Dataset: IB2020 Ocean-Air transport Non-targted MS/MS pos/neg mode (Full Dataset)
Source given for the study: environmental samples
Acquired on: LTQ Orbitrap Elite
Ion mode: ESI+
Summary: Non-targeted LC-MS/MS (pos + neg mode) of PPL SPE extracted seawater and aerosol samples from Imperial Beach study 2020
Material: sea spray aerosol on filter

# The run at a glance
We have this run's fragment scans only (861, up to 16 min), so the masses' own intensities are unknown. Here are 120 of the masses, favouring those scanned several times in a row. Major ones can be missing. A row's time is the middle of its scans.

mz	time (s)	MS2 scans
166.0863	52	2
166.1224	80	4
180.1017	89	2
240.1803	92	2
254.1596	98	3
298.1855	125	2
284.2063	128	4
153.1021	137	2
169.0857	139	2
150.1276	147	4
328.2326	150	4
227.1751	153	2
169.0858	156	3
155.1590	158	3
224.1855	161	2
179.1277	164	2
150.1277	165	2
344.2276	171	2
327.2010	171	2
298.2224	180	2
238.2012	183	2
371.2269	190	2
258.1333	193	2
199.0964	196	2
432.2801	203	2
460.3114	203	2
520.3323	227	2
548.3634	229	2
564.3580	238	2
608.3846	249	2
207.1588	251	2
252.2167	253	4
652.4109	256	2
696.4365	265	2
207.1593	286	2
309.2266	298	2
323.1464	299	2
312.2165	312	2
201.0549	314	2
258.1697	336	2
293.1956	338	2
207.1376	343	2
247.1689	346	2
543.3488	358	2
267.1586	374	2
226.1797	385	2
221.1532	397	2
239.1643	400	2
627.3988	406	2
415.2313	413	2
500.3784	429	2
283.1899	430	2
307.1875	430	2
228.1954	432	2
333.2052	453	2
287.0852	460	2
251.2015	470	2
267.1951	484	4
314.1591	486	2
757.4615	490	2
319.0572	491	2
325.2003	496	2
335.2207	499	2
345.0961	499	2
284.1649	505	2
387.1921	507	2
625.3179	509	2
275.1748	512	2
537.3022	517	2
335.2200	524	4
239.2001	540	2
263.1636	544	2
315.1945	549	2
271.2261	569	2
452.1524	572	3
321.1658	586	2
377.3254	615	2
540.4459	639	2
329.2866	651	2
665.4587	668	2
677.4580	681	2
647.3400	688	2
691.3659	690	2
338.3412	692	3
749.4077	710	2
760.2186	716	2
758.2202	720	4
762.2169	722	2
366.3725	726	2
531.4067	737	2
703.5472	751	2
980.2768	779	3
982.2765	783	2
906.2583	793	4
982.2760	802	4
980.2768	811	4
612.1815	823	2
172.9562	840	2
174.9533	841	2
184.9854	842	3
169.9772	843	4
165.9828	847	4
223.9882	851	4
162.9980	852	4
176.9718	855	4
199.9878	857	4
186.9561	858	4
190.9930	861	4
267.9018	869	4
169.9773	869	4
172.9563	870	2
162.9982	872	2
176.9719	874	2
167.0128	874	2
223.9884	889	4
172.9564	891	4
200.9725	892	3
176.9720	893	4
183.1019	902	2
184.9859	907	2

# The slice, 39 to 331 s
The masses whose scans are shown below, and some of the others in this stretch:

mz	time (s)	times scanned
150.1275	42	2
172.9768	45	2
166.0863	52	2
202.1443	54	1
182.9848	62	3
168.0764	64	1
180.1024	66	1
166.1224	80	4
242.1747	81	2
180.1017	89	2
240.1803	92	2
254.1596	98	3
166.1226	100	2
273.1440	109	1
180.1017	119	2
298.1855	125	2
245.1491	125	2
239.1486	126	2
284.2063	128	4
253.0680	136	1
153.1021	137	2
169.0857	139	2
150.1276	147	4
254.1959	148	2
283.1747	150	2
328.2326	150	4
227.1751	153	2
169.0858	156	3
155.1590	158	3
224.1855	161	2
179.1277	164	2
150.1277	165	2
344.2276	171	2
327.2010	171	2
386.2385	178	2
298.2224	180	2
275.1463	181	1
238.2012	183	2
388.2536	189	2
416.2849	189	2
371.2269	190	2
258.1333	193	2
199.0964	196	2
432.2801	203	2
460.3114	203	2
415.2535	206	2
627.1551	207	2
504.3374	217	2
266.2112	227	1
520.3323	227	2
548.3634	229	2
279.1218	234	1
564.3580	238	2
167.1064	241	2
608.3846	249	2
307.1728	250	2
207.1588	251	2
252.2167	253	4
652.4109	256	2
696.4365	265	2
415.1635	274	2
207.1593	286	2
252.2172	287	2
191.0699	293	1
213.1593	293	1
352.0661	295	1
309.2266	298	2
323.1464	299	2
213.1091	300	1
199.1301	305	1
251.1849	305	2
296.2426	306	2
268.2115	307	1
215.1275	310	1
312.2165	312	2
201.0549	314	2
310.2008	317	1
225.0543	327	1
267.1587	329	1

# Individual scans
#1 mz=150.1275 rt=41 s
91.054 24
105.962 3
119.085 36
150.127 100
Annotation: Ion formula C10H16N+; adduct and structure open. Confidence 1.00.
Peak formulas, by exact mass:
- 150.127 precursor
- 119.085 C9H11+ loss of CH5N
- 91.054 C7H7+ loss of C3H9N

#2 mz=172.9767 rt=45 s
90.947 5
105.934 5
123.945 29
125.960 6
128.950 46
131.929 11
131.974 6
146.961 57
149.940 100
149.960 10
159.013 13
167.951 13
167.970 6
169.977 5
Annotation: Likely inorganic or metal-containing ion. Confidence 0.80.

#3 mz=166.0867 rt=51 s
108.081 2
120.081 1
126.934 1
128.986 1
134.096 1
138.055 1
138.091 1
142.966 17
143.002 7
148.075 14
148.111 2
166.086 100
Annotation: Likely formula C9H11NO2 ([M+H]+, ion C9H12NO2+).

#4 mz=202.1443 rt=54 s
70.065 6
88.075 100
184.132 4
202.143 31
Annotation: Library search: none. No formula scored well. Low-mass fragments fit 88.075 C4H10NO+, 70.065 C4H8N+.

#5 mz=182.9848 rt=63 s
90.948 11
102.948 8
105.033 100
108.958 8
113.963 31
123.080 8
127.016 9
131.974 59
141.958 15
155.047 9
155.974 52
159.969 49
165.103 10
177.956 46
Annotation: Likely inorganic or metal-containing ion. Confidence 0.80.

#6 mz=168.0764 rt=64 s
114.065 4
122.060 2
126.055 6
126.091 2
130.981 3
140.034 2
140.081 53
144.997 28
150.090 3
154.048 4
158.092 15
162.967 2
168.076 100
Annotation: Best ion formula, uncertain: C7H10N3O2+. Confidence 0.81.
Peak formulas, by exact mass:
- 168.076 precursor
- 140.081 C6H10N3O+ loss of CO
- 126.055 C6H8NO2+ loss of CH2N2
- 114.065 C4H8N3O+ loss of C3H2O

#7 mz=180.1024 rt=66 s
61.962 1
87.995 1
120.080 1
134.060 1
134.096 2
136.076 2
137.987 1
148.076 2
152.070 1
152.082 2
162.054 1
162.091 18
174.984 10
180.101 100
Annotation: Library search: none. No formula scored well. Neutral losses: H2O to 162.091, CH4O to 148.076. Low-mass fragments fit 152.070 C8H10NO2+, 136.076 C8H10NO+, 134.096 C9H12N+.

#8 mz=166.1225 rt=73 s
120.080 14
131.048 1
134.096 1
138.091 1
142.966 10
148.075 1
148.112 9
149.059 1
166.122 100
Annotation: Ion formula C10H16NO+; adduct and structure open. Confidence 1.00.
Peak formulas, by exact mass:
- 166.122 precursor
- 148.112 C10H14N+ loss of H2O
- 138.091 C8H12NO+ loss of C2H4
- 134.096 C9H12N+ loss of CH4O
- 120.080 C8H10N+ loss of C2H6O

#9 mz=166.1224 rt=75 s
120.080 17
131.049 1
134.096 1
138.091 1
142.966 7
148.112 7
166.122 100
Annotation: Ion formula C10H16NO+; adduct and structure open. Confidence 1.00.
Peak formulas, by exact mass:
- 166.122 precursor
- 148.112 C10H14N+ loss of H2O
- 138.091 C8H12NO+ loss of C2H4
- 134.096 C9H12N+ loss of CH4O
- 120.080 C8H10N+ loss of C2H6O

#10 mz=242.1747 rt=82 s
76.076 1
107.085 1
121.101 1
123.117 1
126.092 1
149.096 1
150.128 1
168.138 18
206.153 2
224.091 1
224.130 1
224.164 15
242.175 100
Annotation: Likely formula C13H23NO3 ([M+H]+, ion C13H24NO3+). Confidence 0.77.
Peak formulas, by exact mass:
- 242.175 precursor
- 224.164 C13H22NO2+ loss of H2O
- 206.153 C13H20NO+ loss of 2 H2O
- 168.138 C10H18NO+ loss of C3H6O2
- 150.128 C10H16N+ loss of C3H8O3
- 126.092 C7H12NO+
- 123.117 C9H15+
- 107.085 C8H11+

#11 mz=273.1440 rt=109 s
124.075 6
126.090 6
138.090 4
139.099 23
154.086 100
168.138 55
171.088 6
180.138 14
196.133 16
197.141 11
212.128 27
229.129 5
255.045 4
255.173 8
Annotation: Likely formula C12H20N2O5 ([M+H]+, ion C12H21N2O5+). A better scan would help confirm this. Confidence 0.83.
Peak formulas, by exact mass:
- 212.128 C11H18NO3+ loss of CH3NO2
- 196.133 C11H18NO2+ loss of CH3NO3
- 180.138 C11H18NO+ loss of CH3NO4
- 168.138 C10H18NO+
- 154.086 C8H12NO2+
- 138.090 C8H12NO+
- 126.090 C7H12NO+
- 124.075 C7H10NO+
Ranked candidates for C12H20N2O5 [M+H]+:
- COC(=O)CCC(NC(=O)C1CCCN1)C(=O)OC (in silico): 15%
- 2-[[(2S)-pyrrolidine-2-carbonyl]amino]heptanedioic acid, O=C(O)CCCCC(NC(=O)C1CCCN1)C(=O)O: 3%
- not listed: 82%

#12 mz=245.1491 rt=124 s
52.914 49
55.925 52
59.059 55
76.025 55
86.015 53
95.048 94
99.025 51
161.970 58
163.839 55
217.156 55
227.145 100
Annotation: Ion formula C11H21N2O4+; adduct and structure open. A better scan would help confirm this.

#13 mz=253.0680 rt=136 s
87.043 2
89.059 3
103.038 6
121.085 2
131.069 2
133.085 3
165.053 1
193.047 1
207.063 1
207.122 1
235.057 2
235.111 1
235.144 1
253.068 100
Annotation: Likely formula C10H14O6 ([M+Na]+, ion C10H14NaO6+). Confidence 0.80.
Peak formulas, by exact mass:
- 253.068 precursor
- 235.057 C10H12NaO5+ loss of H2O
- 193.047 C8H10NaO4+ loss of C2H4O2
- 133.085 C6H13O3+
- 131.069 C6H11O3+
- 103.038 C4H7O3+
- 89.059 C4H9O2+
- 87.043 C4H7O2+

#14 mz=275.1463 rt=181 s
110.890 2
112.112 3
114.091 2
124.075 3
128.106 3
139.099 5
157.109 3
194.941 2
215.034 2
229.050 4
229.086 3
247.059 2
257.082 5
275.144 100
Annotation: Ion formula C11H24NaO6+; adduct and structure open. Another ion of the same compound would help confirm this.

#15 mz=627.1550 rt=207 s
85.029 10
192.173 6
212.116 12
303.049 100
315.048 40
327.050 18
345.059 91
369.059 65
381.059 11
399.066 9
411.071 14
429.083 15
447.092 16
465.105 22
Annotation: Likely formula C27H30O17 ([M+H]+, ion C27H31O17+). Confidence 0.87.
Peak formulas, by exact mass:
- 447.092 C21H19O11+
- 369.059 C19H13O8+
- 345.059 C17H13O8+
- 327.050 C17H11O7+
- 303.049 C15H11O7+
- 85.029 C4H5O2+

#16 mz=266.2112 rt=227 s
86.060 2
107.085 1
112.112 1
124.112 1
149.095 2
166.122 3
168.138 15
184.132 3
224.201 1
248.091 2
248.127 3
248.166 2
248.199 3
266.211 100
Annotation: Best ion formula, uncertain: C16H28NO2+. Confidence 0.86.
Peak formulas, by exact mass:
- 266.211 precursor
- 248.199 C16H26NO+ loss of H2O
- 224.201 C14H26NO+ loss of C2H2O
- 184.132 C10H18NO2+ loss of C6H10
- 168.138 C10H18NO+ loss of C6H10O
- 166.122 C10H16NO+
- 149.095 C10H13O+
- 124.112 C8H14N+
- 112.112 C7H14N+
- 107.085 C8H11+
- 86.060 C4H8NO+

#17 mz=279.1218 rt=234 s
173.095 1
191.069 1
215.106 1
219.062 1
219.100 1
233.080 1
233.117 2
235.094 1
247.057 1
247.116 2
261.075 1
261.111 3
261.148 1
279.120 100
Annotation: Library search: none. No formula scored well. Neutral losses: H2O to 261.111, CH2O2 to 233.117, C2H6O to 233.080, C2H4O2 to 219.100.

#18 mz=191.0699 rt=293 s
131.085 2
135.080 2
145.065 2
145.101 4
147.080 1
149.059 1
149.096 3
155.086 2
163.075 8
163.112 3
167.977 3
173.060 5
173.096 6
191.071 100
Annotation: Best ion formula, uncertain: C11H11O3+. Confidence 0.82.
Peak formulas, by exact mass:
- 191.071 precursor
- 173.060 C11H9O2+ loss of H2O
- 163.075 C10H11O2+ loss of CO
- 149.059 C9H9O2+ loss of C2H2O
- 147.080 C10H11O+ loss of CO2
- 145.065 C10H9O+ loss of CH2O2
- 135.080 C9H11O+ loss of C2O2

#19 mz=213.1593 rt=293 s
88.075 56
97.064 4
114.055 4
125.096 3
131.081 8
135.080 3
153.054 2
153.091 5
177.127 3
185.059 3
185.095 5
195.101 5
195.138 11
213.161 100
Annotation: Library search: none. Formula candidates: C11H21N2O2+, score 0.26. Low-mass fragments fit 153.091 C9H13O2+, 131.081 C5H11N2O2+, 125.096 C8H13O+, 114.055 C5H8NO2+, 97.064 C6H9O+, 88.075 C4H10NO+.

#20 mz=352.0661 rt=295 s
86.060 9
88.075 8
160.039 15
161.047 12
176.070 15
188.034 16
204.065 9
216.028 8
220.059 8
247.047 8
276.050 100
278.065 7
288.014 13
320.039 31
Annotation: Likely formula C15H13NO9 ([M+H]+, ion C15H14NO9+). Confidence 0.77.
Peak formulas, by exact mass:
- 320.039 C14H10NO8+ loss of CH4O
- 278.065 C13H12NO6+ loss of C2H2O3
- 276.050 C13H10NO6+ loss of C2H4O3
- 220.059 C11H10NO4+
- 216.028 C11H6NO4+
- 204.065 C11H10NO3+
- 188.034 C10H6NO3+
- 176.070 C10H10NO2+
- 161.047 C9H7NO2+•
- 160.039 C9H6NO2+
- 86.060 C4H8NO+

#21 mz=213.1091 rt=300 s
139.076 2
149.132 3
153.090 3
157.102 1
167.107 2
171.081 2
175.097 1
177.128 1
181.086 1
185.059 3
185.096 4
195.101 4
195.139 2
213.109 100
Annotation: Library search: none. No formula scored well.

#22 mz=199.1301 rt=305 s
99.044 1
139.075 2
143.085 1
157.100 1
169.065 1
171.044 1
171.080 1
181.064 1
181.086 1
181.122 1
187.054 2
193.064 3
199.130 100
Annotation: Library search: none. No formula scored well. Low-mass fragments fit 139.075 C8H11O2+.

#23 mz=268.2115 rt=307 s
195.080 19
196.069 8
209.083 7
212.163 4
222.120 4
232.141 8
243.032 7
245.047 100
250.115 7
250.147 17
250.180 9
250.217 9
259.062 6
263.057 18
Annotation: Ion formula C12H30NO5+; adduct and structure open. Another ion of the same compound would help confirm this.

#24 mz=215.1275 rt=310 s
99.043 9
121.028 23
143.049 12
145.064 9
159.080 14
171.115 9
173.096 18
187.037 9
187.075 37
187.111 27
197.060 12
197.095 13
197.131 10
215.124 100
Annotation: Best ion formula, uncertain: C11H19O4+. Another ion of the same compound would help confirm this.

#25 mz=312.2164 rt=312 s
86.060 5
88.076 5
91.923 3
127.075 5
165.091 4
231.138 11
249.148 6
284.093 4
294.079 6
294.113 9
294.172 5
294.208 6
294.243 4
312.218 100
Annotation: Best ion formula, uncertain: C17H30NO4+.

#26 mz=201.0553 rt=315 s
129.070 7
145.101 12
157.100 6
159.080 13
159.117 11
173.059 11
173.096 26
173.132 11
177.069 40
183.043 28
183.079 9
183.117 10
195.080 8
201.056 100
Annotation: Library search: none. No formula scored well. Neutral losses: CO to 173.059. Low-mass fragments fit 129.070 C10H9+.

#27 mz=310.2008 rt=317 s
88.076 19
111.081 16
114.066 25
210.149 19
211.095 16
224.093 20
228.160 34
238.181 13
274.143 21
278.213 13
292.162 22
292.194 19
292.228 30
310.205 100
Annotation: Best ion formula, uncertain: C17H28NO4+.

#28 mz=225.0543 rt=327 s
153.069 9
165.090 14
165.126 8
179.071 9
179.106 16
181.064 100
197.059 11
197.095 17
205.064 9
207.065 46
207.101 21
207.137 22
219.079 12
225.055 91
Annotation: Best ion formula, uncertain: C14H9O3+.

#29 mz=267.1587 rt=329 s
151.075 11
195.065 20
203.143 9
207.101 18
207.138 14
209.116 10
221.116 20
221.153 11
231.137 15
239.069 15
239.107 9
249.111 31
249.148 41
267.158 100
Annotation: Likely formula C15H22O4 ([M+H]+, ion C15H23O4+). Confidence 0.77.
Peak formulas, by exact mass:
- 267.158 precursor
- 249.148 C15H21O3+ loss of H2O
- 231.137 C15H19O2+ loss of 2 H2O
- 221.153 C14H21O2+ loss of CH2O2
- 221.116 C13H17O3+ loss of C2H6O
- 209.116 C12H17O3+ loss of C3H6O
- 207.138 C13H19O2+ loss of C2H4O2
- 207.101 C12H15O3+ loss of C3H8O
- 203.143 C14H19O+ loss of CH2O2 + H2O
- 195.065 C10H11O4+ loss of C5H12
- 151.075 C9H11O2+
Ranked candidates for C15H22O4 [M+H]+:
- CC1=COC2OC3(C)CCC4C(C)CCC1C24OO3: 21%
- Deoxyartemisinin, CC1CCC2C(C)C(=O)OC3OC4(C)CCC1C32O4: 3%
- not listed: 76%

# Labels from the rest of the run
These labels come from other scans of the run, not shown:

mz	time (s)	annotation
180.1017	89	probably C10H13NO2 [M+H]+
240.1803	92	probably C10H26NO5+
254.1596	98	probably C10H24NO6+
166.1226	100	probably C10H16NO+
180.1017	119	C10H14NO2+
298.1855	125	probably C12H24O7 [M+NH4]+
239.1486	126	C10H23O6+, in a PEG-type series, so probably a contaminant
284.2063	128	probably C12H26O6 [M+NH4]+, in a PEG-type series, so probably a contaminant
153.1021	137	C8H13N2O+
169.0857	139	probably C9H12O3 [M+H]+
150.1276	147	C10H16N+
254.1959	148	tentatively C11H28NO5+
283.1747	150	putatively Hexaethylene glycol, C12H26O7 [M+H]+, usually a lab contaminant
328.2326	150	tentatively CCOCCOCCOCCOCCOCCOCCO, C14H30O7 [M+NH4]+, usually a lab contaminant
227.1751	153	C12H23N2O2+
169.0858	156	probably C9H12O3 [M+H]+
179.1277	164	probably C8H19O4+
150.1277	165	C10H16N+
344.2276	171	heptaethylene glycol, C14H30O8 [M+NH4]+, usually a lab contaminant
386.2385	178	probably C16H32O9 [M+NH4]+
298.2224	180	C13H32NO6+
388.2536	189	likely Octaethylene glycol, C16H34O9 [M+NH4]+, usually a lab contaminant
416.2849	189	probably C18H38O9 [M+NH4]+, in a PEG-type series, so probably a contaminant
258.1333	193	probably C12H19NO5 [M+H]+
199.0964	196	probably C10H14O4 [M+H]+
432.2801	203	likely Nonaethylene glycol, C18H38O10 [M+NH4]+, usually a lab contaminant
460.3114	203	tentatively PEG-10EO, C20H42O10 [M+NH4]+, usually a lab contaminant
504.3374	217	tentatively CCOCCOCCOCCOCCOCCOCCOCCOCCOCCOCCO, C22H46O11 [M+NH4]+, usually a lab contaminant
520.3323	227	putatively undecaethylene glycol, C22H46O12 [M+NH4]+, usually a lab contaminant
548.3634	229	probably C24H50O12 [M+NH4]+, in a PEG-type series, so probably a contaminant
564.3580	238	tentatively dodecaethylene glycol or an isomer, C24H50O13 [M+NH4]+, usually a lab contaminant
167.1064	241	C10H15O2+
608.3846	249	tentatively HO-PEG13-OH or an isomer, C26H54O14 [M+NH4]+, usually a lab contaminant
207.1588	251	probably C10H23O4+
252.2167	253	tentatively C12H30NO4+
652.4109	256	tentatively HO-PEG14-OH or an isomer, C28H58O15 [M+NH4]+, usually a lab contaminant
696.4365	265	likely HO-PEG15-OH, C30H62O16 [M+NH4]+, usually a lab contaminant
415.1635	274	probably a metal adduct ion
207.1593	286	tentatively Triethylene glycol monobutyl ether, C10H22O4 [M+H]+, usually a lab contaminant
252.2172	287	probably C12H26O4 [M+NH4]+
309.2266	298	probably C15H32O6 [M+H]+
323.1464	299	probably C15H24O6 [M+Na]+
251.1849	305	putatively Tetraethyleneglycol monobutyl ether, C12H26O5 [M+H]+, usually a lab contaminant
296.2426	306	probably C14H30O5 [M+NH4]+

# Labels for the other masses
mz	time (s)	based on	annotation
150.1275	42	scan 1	C10H16N+
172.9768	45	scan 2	probably an inorganic or metal-containing ion
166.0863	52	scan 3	probably C9H11NO2 [M+H]+
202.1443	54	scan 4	unknown
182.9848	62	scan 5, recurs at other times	probably an inorganic or metal-containing ion (perhaps background, or a peak's tail)
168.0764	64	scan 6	tentatively C7H10N3O2+
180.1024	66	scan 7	unknown
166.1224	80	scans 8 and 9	C10H16NO+
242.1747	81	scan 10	probably C13H23NO3 [M+H]+
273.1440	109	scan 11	probably C12H20N2O5 [M+H]+
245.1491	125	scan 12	probably C11H21N2O4+
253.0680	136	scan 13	probably C10H14O6 [M+Na]+
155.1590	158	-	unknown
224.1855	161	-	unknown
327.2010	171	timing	probably [M+H]+ of the molecule that gives 344.2276 (heptaethylene glycol), usually a lab contaminant
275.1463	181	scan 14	probably C11H24NaO6+
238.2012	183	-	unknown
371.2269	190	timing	probably [M+H]+ of the molecule that gives 388.2536 (likely Octaethylene glycol), usually a lab contaminant
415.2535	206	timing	probably [M+H]+ of the molecule that gives 432.2801 (likely Nonaethylene glycol), usually a lab contaminant
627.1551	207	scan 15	probably C27H30O17 [M+H]+
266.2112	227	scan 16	tentatively C16H28NO2+
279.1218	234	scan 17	unknown
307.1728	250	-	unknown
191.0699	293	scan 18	tentatively C11H11O3+
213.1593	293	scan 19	unknown
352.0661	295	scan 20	probably C15H13NO9 [M+H]+
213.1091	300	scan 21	unknown
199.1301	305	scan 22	unknown
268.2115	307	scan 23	probably C12H30NO5+
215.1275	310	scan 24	tentatively C11H19O4+
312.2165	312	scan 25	tentatively C17H30NO4+
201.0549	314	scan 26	unknown
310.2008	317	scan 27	tentatively C17H28NO4+
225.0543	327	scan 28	tentatively C14H9O3+
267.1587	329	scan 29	probably C15H22O4 [M+H]+

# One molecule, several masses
- At 171 s, 2 masses probably come from one molecule, heptaethylene glycol (C14H30O8), usually a lab contaminant: 344.2276 [M+NH4]+ and 327.2010 [M+H]+.
- At 189 s, 2 masses probably come from one molecule, likely Octaethylene glycol (C16H34O9), usually a lab contaminant: 388.2536 [M+NH4]+ and 371.2269 [M+H]+.
- At 203 s, 2 masses probably come from one molecule, likely Nonaethylene glycol (C18H38O10), usually a lab contaminant: 432.2801 [M+NH4]+ and 415.2535 [M+H]+.